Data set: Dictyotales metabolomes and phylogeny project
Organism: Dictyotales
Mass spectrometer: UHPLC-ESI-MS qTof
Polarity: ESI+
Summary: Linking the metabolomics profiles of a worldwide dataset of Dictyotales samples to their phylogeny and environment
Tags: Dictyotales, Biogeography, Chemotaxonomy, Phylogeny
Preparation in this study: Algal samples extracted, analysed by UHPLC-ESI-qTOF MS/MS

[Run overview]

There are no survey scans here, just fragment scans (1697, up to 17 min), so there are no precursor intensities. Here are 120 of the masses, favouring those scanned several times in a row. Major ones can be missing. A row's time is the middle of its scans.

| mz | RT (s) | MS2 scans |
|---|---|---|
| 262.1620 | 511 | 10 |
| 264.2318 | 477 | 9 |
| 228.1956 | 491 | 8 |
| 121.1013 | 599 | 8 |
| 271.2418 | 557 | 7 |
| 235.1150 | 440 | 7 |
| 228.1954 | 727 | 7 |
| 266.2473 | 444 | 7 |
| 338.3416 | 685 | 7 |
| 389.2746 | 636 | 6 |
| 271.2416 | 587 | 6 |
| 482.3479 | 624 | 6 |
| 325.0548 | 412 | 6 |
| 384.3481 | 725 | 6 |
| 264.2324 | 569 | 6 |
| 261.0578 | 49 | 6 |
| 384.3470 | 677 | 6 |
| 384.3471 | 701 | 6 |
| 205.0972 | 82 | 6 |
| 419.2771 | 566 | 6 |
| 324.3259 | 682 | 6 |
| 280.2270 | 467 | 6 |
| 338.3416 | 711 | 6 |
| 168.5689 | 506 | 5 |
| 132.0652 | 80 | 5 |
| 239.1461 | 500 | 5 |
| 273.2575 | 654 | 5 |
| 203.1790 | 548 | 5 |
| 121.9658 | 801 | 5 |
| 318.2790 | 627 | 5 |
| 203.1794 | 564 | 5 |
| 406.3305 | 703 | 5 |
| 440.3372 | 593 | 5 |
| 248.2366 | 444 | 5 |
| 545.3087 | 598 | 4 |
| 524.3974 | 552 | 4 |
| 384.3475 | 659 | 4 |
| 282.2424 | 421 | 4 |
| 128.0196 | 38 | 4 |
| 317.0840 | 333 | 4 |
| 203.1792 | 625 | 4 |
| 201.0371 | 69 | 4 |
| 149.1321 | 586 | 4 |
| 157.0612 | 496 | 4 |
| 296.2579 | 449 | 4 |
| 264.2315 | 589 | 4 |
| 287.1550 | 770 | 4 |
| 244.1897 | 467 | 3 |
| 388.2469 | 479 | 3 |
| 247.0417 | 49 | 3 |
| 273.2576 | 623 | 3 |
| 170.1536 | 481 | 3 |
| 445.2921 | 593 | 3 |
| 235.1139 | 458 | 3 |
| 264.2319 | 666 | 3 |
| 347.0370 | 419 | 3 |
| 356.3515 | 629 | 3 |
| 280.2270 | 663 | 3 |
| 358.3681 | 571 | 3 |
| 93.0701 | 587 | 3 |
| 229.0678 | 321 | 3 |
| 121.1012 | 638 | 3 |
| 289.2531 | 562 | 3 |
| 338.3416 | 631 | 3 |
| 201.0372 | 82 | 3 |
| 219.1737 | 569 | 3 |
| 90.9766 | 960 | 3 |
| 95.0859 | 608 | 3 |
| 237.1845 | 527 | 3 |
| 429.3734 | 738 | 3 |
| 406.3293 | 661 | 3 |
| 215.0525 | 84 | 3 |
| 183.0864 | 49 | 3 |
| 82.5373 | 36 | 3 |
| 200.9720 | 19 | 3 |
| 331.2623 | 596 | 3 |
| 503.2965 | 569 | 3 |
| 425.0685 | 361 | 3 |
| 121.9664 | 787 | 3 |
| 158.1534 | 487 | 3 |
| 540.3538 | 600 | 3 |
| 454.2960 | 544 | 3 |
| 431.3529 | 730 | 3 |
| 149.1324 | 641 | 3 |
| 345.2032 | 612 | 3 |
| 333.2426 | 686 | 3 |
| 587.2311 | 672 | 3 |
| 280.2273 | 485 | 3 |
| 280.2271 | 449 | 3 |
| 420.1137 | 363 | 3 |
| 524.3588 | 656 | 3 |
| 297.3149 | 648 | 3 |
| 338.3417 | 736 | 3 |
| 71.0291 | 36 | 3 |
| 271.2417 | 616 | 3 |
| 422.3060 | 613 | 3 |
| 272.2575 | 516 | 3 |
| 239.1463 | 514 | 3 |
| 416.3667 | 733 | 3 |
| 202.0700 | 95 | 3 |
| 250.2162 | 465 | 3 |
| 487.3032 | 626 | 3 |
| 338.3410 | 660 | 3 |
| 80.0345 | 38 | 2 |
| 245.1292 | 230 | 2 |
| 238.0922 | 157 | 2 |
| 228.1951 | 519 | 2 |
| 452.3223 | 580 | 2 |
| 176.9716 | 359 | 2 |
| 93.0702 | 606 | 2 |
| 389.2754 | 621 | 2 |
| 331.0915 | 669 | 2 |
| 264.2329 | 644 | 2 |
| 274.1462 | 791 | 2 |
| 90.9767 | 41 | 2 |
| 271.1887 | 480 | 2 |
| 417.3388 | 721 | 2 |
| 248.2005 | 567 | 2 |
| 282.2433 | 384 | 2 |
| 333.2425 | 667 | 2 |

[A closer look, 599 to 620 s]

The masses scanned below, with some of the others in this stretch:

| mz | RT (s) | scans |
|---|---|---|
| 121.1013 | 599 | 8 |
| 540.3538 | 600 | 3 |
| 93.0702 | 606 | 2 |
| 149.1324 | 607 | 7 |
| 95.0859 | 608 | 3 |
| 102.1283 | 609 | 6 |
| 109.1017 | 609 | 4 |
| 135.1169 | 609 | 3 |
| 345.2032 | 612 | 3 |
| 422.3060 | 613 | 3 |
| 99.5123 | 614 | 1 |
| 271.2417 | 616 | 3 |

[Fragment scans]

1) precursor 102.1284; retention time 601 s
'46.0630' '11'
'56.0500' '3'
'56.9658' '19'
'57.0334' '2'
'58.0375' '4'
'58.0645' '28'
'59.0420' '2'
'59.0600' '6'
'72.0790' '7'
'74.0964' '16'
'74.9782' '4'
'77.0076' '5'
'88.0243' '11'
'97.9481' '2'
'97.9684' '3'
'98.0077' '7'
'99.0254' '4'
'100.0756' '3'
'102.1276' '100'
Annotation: Precursor loses C2H4 to 74.0964. By mass alone: 74.0964 C4H12N+, 58.0645 C3H8N+.

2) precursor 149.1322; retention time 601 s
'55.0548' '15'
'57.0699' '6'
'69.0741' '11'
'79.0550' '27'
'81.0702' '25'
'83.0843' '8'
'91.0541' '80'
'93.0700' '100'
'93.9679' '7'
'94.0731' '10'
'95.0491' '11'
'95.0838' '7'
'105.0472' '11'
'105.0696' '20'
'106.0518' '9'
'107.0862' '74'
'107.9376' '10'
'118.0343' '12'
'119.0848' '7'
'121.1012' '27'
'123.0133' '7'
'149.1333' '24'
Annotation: Fragment formulas: 121.1012 C9H13+, 107.0862 C8H11+, 93.0700 C7H9+, 91.0541 C7H7+, 81.0702 C6H9+, 79.0550 C6H7+. The ion is C11H17+. Confidence 1.00.

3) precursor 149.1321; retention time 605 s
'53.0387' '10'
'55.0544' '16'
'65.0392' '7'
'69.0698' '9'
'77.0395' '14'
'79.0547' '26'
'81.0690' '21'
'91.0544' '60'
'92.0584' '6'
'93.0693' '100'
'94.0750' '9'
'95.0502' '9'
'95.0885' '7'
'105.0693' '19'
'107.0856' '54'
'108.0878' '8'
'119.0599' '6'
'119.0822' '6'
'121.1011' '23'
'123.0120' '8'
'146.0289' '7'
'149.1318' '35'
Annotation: Assigned product ions: 121.1011 C9H13+, 107.0856 C8H11+, 93.0693 C7H9+, 91.0544 C7H7+, 81.0690 C6H9+, 79.0547 C6H7+. The ion is C11H17+. Confidence 1.00.

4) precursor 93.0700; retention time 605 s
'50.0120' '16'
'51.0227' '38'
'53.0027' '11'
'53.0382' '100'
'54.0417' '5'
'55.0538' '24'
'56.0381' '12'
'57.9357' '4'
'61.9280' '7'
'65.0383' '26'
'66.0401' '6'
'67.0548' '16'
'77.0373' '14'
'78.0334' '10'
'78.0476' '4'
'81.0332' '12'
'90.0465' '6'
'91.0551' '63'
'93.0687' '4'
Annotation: Fragments: 67.0548 C5H7+, 65.0383 C5H5+, 55.0538 C4H7+, 53.0382 C4H5+, 51.0227 C4H3+. The ion is C7H9+. Confidence 0.93.

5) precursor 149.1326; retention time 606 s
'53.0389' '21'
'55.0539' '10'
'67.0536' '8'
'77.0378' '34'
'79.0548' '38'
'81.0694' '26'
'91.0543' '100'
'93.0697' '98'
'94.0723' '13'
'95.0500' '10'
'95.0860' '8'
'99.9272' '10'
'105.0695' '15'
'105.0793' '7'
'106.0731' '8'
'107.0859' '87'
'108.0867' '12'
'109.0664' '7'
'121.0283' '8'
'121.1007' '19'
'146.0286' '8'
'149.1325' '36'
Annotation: Assigned product ions: 107.0859 C8H11+, 93.0697 C7H9+, 91.0543 C7H7+, 81.0694 C6H9+, 79.0548 C6H7+, 77.0378 C6H5+. The ion is C11H17+. Confidence 1.00.

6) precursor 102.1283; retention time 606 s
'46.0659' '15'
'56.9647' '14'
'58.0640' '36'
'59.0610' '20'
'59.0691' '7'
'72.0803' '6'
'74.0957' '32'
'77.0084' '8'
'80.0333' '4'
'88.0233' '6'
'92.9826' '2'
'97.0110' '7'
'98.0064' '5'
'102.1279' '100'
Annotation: Precursor loses C4H8 to 46.0659. By mass alone: 74.0957 C4H12N+, 72.0803 C4H10N+, 46.0659 C2H8N+.

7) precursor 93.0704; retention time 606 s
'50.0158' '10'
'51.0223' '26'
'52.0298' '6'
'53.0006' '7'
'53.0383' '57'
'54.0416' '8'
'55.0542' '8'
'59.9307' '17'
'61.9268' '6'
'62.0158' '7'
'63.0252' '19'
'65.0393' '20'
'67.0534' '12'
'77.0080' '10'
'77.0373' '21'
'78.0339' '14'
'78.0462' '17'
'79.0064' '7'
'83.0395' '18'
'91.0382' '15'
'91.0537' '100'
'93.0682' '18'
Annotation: Assigned product ions: 53.0383 C4H5+, 51.0223 C4H3+. The ion is C7H9+.

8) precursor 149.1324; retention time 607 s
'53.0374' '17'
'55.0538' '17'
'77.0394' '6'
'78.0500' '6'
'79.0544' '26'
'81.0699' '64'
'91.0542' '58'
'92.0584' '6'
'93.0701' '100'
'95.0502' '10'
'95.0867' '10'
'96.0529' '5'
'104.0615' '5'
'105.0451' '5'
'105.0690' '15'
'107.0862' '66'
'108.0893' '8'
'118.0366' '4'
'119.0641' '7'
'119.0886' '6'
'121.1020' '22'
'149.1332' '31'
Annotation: Fragments: 107.0862 C8H11+, 93.0701 C7H9+, 91.0542 C7H7+, 81.0699 C6H9+. The ion is C11H17+. Confidence 1.00.

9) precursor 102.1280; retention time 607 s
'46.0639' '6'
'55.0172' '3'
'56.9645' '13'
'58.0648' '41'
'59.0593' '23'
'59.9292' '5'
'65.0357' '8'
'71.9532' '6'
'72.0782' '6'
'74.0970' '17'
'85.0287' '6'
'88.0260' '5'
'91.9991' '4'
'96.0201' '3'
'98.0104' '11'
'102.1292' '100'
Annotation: Assigned product ions: 74.0970 C4H12N+, 58.0648 C3H8N+. Tentatively Triethylamine, CCN(CC)CC (C6H15N, [M+H]+).

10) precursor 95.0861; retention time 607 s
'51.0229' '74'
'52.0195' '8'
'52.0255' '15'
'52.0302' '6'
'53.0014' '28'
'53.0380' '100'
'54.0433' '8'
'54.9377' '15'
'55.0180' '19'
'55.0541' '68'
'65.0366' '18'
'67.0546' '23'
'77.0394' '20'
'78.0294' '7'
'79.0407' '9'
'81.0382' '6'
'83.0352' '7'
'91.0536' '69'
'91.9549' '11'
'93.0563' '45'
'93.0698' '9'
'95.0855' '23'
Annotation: The ion is C7H11+. Confidence 0.90.

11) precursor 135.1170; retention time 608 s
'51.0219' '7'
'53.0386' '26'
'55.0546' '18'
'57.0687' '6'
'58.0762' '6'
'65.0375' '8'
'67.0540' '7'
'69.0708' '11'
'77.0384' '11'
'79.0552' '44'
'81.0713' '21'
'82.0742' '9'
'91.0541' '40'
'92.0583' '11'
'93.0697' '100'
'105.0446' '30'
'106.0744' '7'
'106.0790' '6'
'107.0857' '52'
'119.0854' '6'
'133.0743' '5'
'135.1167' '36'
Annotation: Fragments: 107.0857 C8H11+, 93.0697 C7H9+, 79.0552 C6H7+. The ion is C10H15+. Confidence 1.00.

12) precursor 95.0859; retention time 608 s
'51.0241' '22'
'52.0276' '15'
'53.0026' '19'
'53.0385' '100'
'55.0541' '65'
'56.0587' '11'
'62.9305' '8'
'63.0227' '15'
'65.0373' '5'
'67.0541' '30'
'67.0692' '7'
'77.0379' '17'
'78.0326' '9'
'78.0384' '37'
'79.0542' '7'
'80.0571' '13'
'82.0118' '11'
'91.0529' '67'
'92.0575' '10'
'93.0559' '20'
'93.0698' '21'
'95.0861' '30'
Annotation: Assigned product ions: 55.0541 C4H7+, 53.0385 C4H5+. The ion is C7H11+.

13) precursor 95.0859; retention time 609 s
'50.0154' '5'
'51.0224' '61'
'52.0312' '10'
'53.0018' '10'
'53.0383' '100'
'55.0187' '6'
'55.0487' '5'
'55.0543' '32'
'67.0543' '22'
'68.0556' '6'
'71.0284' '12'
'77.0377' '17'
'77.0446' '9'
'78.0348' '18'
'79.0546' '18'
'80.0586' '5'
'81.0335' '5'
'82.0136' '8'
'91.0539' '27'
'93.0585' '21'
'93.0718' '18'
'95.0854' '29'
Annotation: Fragment formulas: 79.0546 C6H7+, 67.0543 C5H7+, 55.0543 C4H7+, 53.0383 C4H5+, 51.0224 C4H3+. The ion is C7H11+. Confidence 0.90.

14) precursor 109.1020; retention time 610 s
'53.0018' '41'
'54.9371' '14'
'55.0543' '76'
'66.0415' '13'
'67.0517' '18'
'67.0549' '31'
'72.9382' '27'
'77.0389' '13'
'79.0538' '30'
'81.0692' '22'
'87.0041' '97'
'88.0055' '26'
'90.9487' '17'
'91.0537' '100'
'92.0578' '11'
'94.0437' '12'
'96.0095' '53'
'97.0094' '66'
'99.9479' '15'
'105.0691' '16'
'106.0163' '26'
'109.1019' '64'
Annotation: The ion at 55.0543 would be the monomer if this is a proton-bound dimer. Precursor loses C3H6 to 67.0549. By mass alone: 81.0692 C6H9+, 79.0538 C6H7+, 67.0549 C5H7+, 55.0543 C4H7+.

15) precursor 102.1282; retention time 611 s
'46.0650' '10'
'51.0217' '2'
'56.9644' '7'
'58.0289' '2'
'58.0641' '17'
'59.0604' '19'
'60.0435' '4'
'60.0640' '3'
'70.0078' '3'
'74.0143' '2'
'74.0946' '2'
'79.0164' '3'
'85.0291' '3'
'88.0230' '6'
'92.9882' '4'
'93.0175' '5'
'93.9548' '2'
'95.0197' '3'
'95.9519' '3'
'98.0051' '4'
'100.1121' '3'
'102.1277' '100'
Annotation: The ion is C6H16N+. A better scan would help confirm this.

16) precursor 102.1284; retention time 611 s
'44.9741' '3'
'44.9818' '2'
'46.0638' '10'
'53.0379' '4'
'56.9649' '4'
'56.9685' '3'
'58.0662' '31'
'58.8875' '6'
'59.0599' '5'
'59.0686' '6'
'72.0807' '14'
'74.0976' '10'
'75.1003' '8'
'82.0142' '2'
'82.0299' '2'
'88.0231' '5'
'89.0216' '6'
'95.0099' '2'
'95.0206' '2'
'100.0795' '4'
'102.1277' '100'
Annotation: Precursor loses C2H4 to 74.0976. By mass alone: 72.0807 C4H10N+.

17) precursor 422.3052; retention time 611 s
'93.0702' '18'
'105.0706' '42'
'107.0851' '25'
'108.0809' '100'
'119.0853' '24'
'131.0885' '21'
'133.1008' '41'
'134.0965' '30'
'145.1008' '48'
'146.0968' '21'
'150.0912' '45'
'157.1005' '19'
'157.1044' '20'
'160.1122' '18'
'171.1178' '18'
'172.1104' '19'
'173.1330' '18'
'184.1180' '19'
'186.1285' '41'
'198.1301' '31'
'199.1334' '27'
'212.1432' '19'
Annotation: By mass alone: 145.1008 C11H13+, 134.0965 C9H12N+, 133.1008 C10H13+, 108.0809 C7H10N+, 105.0706 C8H9+.

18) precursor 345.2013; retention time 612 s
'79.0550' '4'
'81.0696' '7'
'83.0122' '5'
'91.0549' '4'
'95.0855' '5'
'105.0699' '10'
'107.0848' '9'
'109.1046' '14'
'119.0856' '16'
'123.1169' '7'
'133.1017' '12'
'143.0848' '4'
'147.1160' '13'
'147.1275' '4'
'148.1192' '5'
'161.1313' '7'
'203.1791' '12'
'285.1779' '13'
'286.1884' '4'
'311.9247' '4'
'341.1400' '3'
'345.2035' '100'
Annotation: Fragment formulas: 203.1791 C15H23+, 147.1160 C11H15+, 133.1017 C10H13+, 119.0856 C9H11+. Likely formula C19H30O4 ([M+Na]+, ion C19H30NaO4+). Confidence 0.94.

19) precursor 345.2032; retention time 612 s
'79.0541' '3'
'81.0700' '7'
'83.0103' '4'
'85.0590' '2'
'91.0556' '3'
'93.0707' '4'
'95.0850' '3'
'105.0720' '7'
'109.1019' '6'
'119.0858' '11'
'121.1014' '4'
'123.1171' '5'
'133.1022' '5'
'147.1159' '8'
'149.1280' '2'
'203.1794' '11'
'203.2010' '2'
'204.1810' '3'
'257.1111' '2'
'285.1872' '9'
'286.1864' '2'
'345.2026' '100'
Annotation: Peaks explained: 203.1794 C15H23+, 147.1159 C11H15+, 119.0858 C9H11+, 81.0700 C6H9+. Likely formula C19H30O4 ([M+Na]+, ion C19H30NaO4+). Confidence 0.94.

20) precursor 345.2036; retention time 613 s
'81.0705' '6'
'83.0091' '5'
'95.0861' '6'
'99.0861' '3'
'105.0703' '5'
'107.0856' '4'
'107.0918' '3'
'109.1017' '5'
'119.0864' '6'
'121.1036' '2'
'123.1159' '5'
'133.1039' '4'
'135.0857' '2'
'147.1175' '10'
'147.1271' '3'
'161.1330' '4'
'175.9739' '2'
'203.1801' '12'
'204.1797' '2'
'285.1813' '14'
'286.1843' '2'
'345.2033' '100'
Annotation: Fragments: 285.1813 C17H26NaO2+, 203.1801 C15H23+. Likely formula C19H30O4 ([M+Na]+, ion C19H30NaO4+). Confidence 0.95.

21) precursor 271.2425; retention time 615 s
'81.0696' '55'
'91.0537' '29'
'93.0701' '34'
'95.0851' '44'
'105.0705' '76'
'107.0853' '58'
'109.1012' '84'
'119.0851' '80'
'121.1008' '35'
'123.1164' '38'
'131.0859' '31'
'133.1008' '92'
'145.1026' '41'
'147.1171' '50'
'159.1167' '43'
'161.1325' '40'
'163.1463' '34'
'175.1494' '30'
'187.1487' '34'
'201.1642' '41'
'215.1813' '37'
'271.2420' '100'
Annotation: Assigned ions: 133.1008 C10H13+, 119.0851 C9H11+, 109.1012 C8H13+. The ion is C20H31+. Confidence 1.00.

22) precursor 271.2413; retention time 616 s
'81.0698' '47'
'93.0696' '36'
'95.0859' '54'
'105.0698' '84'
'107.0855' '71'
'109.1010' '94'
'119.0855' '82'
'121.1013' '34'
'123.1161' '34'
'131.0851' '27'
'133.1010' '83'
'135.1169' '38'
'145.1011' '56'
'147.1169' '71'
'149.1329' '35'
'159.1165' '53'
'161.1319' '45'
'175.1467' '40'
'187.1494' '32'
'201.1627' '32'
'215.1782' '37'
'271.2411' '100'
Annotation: Assigned ions: 133.1010 C10H13+, 119.0855 C9H11+, 109.1010 C8H13+, 105.0698 C8H9+. The ion is C20H31+. Confidence 1.00.

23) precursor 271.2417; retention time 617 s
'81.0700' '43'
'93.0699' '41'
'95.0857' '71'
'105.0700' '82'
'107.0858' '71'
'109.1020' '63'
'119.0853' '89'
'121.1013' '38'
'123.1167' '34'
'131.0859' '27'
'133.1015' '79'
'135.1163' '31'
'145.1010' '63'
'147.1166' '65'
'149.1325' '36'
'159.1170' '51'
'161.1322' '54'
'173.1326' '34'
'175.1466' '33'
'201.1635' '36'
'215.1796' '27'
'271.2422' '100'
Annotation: Assigned product ions: 119.0853 C9H11+, 105.0700 C8H9+. The ion is C20H31+. Confidence 1.00.

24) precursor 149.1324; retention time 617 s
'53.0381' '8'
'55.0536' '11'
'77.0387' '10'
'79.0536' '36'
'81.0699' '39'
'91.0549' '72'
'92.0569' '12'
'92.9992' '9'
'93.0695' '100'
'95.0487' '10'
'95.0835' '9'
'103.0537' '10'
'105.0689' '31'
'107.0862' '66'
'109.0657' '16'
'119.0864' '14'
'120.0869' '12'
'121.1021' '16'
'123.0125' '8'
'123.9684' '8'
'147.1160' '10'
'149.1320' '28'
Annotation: Fragment formulas: 107.0862 C8H11+, 93.0695 C7H9+, 91.0549 C7H7+. The ion is C11H17+. Confidence 1.00.

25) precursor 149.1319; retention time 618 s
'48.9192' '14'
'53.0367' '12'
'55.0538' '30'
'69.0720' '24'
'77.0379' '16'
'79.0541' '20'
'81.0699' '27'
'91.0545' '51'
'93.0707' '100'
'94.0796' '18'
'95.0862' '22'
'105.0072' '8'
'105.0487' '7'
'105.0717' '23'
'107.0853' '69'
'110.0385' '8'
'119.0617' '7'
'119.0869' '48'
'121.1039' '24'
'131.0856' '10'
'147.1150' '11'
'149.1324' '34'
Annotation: Peaks explained: 107.0853 C8H11+, 93.0707 C7H9+, 91.0545 C7H7+. The ion is C11H17+. Confidence 1.00.

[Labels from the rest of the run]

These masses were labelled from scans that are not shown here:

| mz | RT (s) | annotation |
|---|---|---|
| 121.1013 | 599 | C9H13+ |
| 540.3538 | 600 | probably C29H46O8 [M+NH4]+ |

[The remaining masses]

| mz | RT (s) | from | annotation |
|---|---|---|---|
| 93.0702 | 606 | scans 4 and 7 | C7H9+ |
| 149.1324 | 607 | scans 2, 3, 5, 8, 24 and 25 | C11H17+ |
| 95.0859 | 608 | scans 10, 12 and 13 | C7H11+ |
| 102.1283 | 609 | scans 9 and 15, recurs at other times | tentatively Triethylamine, C6H15N [M+H]+, usually a lab contaminant (perhaps background, or a peak's tail) |
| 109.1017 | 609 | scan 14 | not assigned |
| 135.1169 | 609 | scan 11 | C10H15+ |
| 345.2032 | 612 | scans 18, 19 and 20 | probably C19H30O4 [M+Na]+ |
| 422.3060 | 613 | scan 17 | not assigned |
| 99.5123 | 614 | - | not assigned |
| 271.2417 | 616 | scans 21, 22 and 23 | C20H31+ |